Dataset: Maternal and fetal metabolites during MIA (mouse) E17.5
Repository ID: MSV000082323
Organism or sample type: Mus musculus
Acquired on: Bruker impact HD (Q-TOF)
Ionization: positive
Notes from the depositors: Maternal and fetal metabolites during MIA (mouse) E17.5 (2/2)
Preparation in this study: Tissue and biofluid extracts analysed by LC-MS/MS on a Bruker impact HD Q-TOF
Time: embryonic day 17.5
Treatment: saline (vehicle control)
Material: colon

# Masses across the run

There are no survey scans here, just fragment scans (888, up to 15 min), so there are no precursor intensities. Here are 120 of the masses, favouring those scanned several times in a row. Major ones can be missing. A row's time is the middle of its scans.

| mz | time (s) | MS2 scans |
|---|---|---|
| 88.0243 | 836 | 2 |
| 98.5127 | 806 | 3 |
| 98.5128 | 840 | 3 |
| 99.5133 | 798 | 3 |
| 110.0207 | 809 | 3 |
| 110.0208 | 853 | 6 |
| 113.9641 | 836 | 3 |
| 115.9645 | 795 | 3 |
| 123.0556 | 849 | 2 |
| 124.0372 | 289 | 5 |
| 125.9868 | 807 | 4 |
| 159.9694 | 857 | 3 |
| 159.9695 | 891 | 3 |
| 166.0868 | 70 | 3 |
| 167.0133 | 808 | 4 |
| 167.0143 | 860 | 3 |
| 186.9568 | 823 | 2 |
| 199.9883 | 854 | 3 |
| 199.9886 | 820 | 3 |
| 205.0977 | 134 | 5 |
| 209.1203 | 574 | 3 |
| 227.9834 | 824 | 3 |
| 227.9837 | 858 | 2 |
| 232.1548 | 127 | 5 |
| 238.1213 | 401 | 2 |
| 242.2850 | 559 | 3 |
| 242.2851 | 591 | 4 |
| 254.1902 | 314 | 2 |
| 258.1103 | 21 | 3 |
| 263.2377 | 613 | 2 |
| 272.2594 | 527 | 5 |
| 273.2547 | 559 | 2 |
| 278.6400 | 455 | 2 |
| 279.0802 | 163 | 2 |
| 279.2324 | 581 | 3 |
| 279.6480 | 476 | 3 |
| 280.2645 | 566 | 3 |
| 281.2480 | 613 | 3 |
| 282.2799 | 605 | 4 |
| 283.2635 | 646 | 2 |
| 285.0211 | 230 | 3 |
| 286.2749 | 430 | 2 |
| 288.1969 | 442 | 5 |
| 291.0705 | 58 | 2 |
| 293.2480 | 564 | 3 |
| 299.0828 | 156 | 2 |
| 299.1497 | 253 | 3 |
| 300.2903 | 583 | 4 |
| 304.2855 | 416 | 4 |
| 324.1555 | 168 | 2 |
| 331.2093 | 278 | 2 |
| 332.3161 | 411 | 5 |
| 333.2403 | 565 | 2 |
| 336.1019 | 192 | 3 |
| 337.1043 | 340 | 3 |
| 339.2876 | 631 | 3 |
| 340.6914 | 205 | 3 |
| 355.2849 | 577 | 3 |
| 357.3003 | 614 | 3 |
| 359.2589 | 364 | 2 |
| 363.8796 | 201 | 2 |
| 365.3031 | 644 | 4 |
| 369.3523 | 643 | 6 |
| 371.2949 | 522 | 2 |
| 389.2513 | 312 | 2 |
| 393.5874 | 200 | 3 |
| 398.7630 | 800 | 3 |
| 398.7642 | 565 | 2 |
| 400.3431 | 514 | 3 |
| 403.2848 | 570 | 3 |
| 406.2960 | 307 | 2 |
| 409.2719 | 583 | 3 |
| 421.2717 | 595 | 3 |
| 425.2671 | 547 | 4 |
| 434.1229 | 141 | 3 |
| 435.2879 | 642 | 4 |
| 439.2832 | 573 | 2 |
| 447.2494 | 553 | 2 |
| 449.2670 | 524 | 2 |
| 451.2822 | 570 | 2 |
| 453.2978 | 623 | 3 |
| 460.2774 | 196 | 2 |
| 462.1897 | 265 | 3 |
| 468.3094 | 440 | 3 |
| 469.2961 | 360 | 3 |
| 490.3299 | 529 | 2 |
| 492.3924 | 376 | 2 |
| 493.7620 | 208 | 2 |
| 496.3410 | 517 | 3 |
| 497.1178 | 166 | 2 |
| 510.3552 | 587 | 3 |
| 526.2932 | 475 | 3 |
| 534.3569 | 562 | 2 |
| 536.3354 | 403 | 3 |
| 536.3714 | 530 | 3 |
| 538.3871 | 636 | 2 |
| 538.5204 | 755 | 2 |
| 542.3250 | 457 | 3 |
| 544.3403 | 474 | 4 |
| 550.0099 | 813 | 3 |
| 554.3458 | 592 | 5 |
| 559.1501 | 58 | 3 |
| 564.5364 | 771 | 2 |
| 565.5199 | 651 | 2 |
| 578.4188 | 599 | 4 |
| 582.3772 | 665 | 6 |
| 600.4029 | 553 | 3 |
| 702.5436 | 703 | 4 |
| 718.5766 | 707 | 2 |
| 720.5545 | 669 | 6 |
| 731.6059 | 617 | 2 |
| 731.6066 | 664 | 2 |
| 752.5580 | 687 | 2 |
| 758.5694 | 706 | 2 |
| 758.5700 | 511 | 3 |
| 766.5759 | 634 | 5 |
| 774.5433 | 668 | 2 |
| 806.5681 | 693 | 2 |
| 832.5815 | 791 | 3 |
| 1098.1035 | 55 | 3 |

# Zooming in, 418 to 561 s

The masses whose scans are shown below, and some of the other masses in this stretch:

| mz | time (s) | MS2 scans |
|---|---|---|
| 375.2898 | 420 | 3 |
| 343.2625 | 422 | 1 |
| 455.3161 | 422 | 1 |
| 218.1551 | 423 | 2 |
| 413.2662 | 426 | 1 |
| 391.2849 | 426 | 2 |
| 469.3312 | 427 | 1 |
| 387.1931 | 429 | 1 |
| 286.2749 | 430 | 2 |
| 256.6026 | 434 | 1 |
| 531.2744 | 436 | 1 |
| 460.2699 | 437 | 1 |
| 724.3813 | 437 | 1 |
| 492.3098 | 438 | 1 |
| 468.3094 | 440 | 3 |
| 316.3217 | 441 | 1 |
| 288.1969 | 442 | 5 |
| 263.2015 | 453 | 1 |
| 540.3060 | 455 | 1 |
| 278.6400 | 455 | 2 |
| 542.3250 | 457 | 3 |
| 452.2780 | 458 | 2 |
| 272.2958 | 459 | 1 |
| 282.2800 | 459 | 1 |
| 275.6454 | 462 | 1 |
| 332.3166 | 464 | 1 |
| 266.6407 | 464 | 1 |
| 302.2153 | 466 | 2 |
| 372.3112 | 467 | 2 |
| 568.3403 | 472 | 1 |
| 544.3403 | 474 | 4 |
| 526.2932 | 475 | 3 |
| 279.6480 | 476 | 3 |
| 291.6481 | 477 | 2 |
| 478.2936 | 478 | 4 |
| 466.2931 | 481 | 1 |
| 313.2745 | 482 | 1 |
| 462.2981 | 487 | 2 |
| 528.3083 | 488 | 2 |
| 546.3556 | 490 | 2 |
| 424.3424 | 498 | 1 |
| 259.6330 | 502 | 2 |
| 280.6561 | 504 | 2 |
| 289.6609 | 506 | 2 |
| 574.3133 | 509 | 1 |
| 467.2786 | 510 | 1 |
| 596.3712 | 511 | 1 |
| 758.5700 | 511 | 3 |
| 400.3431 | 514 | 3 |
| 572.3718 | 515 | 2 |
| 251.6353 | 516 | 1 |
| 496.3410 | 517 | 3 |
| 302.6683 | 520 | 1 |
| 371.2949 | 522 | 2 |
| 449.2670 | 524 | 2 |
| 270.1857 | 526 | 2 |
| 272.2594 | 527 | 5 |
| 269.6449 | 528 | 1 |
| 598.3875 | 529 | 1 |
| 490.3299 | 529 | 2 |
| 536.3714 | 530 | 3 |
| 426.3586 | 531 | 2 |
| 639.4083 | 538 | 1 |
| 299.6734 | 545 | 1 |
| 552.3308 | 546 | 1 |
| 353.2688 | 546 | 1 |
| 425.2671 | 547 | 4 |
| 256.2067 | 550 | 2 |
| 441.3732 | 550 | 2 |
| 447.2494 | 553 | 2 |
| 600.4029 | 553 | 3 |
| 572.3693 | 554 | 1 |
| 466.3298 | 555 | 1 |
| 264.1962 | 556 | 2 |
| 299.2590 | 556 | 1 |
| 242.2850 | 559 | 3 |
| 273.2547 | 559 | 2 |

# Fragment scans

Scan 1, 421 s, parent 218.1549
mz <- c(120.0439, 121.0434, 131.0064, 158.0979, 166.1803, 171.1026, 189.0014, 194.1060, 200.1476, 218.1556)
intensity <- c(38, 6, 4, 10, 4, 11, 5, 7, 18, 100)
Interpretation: Tentative composition C14H20NO+. This scan alone may not settle the call.

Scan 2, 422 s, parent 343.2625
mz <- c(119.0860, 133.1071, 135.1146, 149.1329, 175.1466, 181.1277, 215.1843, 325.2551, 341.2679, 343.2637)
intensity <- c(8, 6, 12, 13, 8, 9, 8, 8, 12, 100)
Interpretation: Composition C23H35O2+; not identified further. This scan alone may not settle the call.

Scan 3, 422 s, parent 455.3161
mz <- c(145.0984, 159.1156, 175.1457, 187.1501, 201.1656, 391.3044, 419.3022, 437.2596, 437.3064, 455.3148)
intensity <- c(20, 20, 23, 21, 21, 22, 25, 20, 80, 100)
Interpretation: Composition C29H43O4+; not identified further.

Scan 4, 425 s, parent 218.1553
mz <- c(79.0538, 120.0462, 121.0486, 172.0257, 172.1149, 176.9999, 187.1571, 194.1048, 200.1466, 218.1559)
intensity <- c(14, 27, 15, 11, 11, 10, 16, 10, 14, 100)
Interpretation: Tentative composition C14H20NO+. This scan alone may not settle the call.

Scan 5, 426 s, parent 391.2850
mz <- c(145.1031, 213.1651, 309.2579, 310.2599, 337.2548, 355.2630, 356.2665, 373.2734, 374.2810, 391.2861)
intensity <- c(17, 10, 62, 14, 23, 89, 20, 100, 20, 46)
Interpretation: Composition C24H39O4+; not identified further.

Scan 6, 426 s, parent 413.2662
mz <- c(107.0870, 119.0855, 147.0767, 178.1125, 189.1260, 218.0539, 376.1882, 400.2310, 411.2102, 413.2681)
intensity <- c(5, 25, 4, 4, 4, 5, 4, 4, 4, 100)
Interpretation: Composition C24H38NaO4+; not identified further. This ion alone may not settle the call.

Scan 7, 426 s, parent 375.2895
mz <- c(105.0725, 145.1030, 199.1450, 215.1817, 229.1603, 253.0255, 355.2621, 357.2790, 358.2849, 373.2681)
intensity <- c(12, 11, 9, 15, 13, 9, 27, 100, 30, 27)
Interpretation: Composition C24H39O3+; not identified further.

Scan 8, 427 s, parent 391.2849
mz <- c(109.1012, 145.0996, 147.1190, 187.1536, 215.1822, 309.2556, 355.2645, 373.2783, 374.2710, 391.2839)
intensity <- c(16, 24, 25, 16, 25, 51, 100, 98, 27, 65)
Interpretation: Composition C24H39O4+; not identified further.

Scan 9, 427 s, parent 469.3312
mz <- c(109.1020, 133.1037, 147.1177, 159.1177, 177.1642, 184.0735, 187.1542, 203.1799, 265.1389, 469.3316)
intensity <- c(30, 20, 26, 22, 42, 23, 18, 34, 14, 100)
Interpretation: Low-mass fragments fit 159.1177 C12H15+, 147.1177 C11H15+, 109.1020 C8H13+. Formula: undetermined. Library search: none.

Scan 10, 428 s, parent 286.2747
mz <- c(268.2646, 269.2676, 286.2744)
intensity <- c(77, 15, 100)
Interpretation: Composition C17H36NO2+; not identified further. This scan alone may not settle the call. (p = 0.97).
Ranked candidates for C17H35NO2 [M+H]+: 3-dehydro-15-methylhexadecasphinganine, CC(C)CCCCCCCCCCCC(=O)C(N)CO 0.08; other 0.92
Annotated peaks: 286.2744 = C17H36NO2+ (precursor); 268.2646 = C17H34NO+ loss of H2O

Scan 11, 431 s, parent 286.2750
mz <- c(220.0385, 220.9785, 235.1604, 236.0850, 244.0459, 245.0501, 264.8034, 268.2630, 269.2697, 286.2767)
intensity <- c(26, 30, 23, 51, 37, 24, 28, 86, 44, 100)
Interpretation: Tentative composition C17H36NO2+. Much of the strong signal is not assigned to this ion.

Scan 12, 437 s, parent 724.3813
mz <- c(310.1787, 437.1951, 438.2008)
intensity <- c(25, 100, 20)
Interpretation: Ranked ion formulas (unconfirmed): C39H54N3O10+ 0.10. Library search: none.

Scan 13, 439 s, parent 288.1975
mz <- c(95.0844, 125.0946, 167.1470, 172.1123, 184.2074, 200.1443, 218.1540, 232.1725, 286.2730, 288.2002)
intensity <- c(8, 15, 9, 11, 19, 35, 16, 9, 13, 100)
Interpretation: Low-mass fragments fit 172.1123 C12H14N+. Formula: undetermined. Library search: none.

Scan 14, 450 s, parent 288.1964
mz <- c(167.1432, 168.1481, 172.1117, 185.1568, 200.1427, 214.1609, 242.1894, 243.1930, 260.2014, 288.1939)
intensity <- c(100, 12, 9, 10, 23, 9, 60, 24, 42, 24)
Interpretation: Neutral losses: CO to 260.2014. Formula: undetermined. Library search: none.

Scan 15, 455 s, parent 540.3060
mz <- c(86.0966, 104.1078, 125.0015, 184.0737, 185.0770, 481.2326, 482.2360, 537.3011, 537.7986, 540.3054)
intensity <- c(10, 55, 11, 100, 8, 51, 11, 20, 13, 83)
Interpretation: Composition C26H48NNaO7P+; not identified further. (p = 0.99). Class: Glycerophospholipids.
Annotated peaks: 540.3054 = C26H48NNaO7P+ (precursor); 481.2326 = C23H39NaO7P+ loss of C3H9N; 104.1078 = C5H14NO+; 86.0966 = C5H12N+

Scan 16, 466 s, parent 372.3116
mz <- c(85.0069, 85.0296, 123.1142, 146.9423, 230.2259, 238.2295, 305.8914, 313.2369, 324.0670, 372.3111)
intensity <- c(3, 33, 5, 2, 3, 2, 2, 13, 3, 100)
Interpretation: Composition C21H42NO4+; not identified further. (p = 0.98). Class: Fatty Acyls.
Annotated peaks: 372.3111 = C21H42NO4+ (precursor); 85.0296 = C4H5O2+

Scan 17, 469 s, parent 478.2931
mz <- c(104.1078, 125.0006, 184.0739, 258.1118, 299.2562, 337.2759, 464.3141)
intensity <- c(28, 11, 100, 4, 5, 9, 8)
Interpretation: Composition C23H45NO7P+; not identified further. (p = 1.00). Class: Glycerophospholipids.
Annotated peaks: 337.2759 = C21H37O3+; 258.1118 = C8H21NO6P+; 184.0739 = C5H15NO4P+; 125.0006 = C2H6O4P+; 104.1078 = C5H14NO+

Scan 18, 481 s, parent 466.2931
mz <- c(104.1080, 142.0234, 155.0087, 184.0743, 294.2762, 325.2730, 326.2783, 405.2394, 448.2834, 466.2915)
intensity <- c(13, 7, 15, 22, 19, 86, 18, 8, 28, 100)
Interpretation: Formula only (level 4): ion C22H45NO7P+; adduct uncertain.
Annotated peaks: 466.2915 = C22H45NO7P+ (precursor); 448.2834 = C22H43NO6P+ loss of H2O; 184.0743 = C5H15NO4P+; 104.1080 = C5H14NO+

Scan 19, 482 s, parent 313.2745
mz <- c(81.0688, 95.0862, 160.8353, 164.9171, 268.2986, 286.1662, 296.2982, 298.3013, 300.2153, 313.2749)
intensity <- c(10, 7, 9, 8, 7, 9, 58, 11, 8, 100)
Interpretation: Tentative composition C19H37O3+. This spectrum alone may not be enough to confirm it.

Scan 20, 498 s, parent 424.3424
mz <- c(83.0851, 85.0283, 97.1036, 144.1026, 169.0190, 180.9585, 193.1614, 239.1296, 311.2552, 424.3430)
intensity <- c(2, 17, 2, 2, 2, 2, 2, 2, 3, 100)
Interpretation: Composition C25H46NO4+; not identified further. (p = 0.95). Class: Fatty Acyls.
Annotated peaks: 424.3430 = C25H46NO4+ (precursor); 239.1296 = C13H19O4+; 144.1026 = C7H14NO2+; 85.0283 = C4H5O2+; 83.0851 = C6H11+

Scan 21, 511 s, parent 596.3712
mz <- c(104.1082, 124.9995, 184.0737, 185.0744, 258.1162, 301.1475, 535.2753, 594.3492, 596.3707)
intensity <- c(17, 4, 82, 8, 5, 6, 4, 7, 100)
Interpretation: Lipid: LPC 24:6 (C32H54NO7P, [M+H]+). Double-bond position and branching are not determined.
Annotated peaks: 596.3707 = C32H55NO7P+ (precursor); 184.0737 = C5H15NO4P+; 124.9995 = C2H6O4P+; 104.1082 = C5H14NO+

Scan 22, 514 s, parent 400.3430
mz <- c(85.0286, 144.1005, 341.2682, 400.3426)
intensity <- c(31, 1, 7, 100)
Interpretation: Composition C23H46NO4+; not identified further. (p = 1.00). Class: Fatty Acyls.
Annotated peaks: 400.3426 = C23H46NO4+ (precursor); 85.0286 = C4H5O2+

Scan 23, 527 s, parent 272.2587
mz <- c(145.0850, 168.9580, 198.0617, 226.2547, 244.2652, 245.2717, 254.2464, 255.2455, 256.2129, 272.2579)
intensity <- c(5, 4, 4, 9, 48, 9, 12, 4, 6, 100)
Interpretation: Composition C16H34NO2+; not identified further. (p = 0.99).
Annotated peaks: 272.2579 = C16H34NO2+ (precursor); 244.2652 = C15H34NO+ loss of CO; 226.2547 = C15H32N+ loss of CH2O2

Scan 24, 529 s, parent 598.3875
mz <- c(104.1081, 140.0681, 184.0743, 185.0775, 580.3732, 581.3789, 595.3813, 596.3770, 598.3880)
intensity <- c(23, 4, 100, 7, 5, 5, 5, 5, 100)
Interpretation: LPC 24:5, C32H56NO7P, [M+H]+; lysophosphatidylcholine by its class-specific fragments.
Annotated peaks: 598.3880 = C32H57NO7P+ (precursor); 184.0743 = C5H15NO4P+; 104.1081 = C5H14NO+

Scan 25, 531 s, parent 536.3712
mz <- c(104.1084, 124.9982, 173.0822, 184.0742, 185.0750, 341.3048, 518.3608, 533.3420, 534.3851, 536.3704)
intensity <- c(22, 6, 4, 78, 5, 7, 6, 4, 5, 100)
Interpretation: LPC 19:1, C27H54NO7P, [M+H]+; lysophosphatidylcholine by its class-specific fragments.
Annotated peaks: 536.3704 = C27H55NO7P+ (precursor); 518.3608 = C27H53NO6P+ loss of H2O; 184.0742 = C5H15NO4P+; 173.0822 = C8H13O4+

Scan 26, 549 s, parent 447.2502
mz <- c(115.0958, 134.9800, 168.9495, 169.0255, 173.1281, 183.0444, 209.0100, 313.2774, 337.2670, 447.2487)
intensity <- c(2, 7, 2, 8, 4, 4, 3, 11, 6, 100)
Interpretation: Composition C20H41NaO7P+; not identified further. This ion alone may not settle the call.

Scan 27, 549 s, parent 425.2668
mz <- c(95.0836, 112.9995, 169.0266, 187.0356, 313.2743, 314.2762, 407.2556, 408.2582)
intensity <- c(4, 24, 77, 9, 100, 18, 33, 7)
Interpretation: Tentatively CCCCCCCCCCCCCCCC(=O)OCC(O)COP(=O)(O)OC or a related isomer (C20H41O7P, [M+H]+). (p = 0.52). Class: Glycerophospholipids.
Ranked candidates for C20H41O7P [M+H]+: CCCCCCCCCCCCCCCC(=O)OCC(O)COP(=O)(O)OC 0.39; CCCCCCCCCCCCCCCC(=O)OC(CO)COP(=O)(O)OC (in silico) 0.04; other 0.57
Annotated peaks: 407.2556 = C20H40O6P+ loss of H2O; 313.2743 = C19H37O3+; 169.0266 = C4H10O5P+; 112.9995 = CH6O4P+

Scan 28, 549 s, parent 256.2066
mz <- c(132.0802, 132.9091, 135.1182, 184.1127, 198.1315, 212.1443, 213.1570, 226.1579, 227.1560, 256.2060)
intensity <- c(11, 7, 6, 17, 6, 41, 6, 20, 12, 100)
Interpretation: Likely formula C18H25N ([M+H]+, ion C18H26N+).

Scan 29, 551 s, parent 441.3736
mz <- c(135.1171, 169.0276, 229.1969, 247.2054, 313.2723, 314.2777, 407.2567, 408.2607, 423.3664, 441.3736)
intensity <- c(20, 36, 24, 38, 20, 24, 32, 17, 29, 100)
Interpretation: Composition C30H49O2+; not identified further.

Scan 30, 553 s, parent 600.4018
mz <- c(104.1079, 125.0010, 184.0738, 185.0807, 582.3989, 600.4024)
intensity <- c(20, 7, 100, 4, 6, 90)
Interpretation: [M+H]+ of LPC 24:4, C32H58NO7P (rule-based lipid annotation).
Annotated peaks: 600.4024 = C32H59NO7P+ (precursor); 185.0807 = C9H13O4+; 184.0738 = C5H15NO4P+; 125.0010 = C2H6O4P+; 104.1079 = C5H14NO+

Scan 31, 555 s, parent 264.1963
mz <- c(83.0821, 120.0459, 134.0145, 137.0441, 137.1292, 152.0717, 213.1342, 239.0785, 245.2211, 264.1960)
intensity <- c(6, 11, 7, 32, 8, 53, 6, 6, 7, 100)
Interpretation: Tentative composition C16H26NO2+. This scan alone may not settle the call.

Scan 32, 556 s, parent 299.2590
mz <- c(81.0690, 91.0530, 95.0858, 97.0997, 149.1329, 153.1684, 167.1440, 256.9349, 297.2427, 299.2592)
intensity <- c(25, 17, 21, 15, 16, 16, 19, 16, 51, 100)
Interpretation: Tentative composition C18H35O3+.

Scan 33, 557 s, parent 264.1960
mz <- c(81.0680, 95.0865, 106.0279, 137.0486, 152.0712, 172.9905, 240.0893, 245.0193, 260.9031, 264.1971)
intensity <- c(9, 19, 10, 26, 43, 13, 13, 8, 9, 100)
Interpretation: Tentative composition C16H26NO2+. (p = 0.83).
Annotated peaks: 264.1971 = C16H26NO2+ (precursor); 152.0712 = C8H10NO2+; 137.0486 = C7H7NO2+•; 95.0865 = C7H11+

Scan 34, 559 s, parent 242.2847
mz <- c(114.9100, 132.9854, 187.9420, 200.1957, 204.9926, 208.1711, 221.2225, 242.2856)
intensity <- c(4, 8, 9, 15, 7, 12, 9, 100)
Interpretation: Tentative composition C16H36N+.

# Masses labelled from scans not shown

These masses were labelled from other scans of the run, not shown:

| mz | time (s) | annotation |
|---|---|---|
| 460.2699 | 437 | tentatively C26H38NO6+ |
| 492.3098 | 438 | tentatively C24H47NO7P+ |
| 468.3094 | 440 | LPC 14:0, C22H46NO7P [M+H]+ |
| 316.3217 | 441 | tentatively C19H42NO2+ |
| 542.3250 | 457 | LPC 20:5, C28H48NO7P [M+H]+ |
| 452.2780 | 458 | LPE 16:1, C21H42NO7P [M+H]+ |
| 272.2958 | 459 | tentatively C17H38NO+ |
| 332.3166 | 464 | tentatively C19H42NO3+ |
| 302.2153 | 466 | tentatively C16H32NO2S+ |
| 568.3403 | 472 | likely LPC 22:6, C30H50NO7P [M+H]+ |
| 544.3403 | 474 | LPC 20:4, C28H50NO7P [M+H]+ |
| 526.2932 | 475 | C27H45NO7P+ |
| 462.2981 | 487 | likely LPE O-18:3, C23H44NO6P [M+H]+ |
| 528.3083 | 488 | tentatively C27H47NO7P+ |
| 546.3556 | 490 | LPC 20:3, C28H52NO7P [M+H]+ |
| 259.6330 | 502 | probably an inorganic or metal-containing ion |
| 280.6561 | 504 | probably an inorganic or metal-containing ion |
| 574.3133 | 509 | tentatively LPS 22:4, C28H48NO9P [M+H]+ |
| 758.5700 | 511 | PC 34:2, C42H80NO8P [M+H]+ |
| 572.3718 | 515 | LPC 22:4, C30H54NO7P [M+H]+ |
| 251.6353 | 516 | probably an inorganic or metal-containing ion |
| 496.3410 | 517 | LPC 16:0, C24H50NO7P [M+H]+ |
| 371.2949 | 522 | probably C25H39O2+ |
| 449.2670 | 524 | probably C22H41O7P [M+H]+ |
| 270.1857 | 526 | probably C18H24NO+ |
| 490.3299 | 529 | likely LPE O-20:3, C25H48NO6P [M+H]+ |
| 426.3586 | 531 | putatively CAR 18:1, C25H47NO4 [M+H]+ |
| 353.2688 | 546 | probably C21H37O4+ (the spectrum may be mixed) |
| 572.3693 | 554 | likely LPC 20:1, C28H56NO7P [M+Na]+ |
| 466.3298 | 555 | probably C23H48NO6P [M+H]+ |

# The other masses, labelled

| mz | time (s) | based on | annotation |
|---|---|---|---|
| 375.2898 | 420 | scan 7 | probably C24H39O3+ |
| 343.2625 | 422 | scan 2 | probably C23H35O2+ |
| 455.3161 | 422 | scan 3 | probably C29H43O4+ |
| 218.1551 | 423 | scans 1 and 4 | tentatively C14H20NO+ |
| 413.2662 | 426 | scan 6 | probably C24H38NaO4+ |
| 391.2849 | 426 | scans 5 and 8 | probably C24H39O4+ |
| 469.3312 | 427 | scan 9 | unlabelled |
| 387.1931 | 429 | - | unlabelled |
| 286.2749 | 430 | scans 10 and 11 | probably C17H36NO2+ |
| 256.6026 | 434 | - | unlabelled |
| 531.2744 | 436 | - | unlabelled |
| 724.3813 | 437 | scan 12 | unlabelled |
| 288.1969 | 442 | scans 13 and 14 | unlabelled |
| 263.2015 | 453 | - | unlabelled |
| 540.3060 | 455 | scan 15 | C26H48NNaO7P+ |
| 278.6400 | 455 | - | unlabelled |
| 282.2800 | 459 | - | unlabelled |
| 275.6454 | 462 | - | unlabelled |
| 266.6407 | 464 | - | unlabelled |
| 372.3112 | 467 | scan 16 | C21H42NO4+ |
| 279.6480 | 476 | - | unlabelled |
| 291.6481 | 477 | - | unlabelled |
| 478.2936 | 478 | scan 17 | C23H45NO7P+ |
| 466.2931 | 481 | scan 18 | C22H45NO7P+ |
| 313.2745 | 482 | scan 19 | tentatively C19H37O3+ |
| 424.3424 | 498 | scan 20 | C25H46NO4+ |
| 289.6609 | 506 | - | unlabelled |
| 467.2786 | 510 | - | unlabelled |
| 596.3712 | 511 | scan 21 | LPC 24:6, C32H54NO7P [M+H]+ |
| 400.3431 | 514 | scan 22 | C23H46NO4+ |
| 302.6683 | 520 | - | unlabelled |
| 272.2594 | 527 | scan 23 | C16H34NO2+ |
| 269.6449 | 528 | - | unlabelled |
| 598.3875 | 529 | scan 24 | LPC 24:5, C32H56NO7P [M+H]+ |
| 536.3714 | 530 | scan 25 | LPC 19:1, C27H54NO7P [M+H]+ |
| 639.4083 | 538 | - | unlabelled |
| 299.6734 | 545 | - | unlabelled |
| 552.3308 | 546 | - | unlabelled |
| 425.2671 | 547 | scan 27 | tentatively CCCCCCCCCCCCCCCC(=O)OCC(O)COP(=O)(O)OC or an isomer, C20H41O7P [M+H]+ |
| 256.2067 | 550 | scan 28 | probably C18H25N [M+H]+ |
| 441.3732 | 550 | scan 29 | probably C30H49O2+ |
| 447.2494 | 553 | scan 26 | probably C20H41NaO7P+ |
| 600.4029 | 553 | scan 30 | LPC 24:4, C32H58NO7P [M+H]+ |
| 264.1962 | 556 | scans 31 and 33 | tentatively C16H26NO2+ |
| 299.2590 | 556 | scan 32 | tentatively C18H35O3+ |
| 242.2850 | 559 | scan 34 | tentatively C16H36N+ |
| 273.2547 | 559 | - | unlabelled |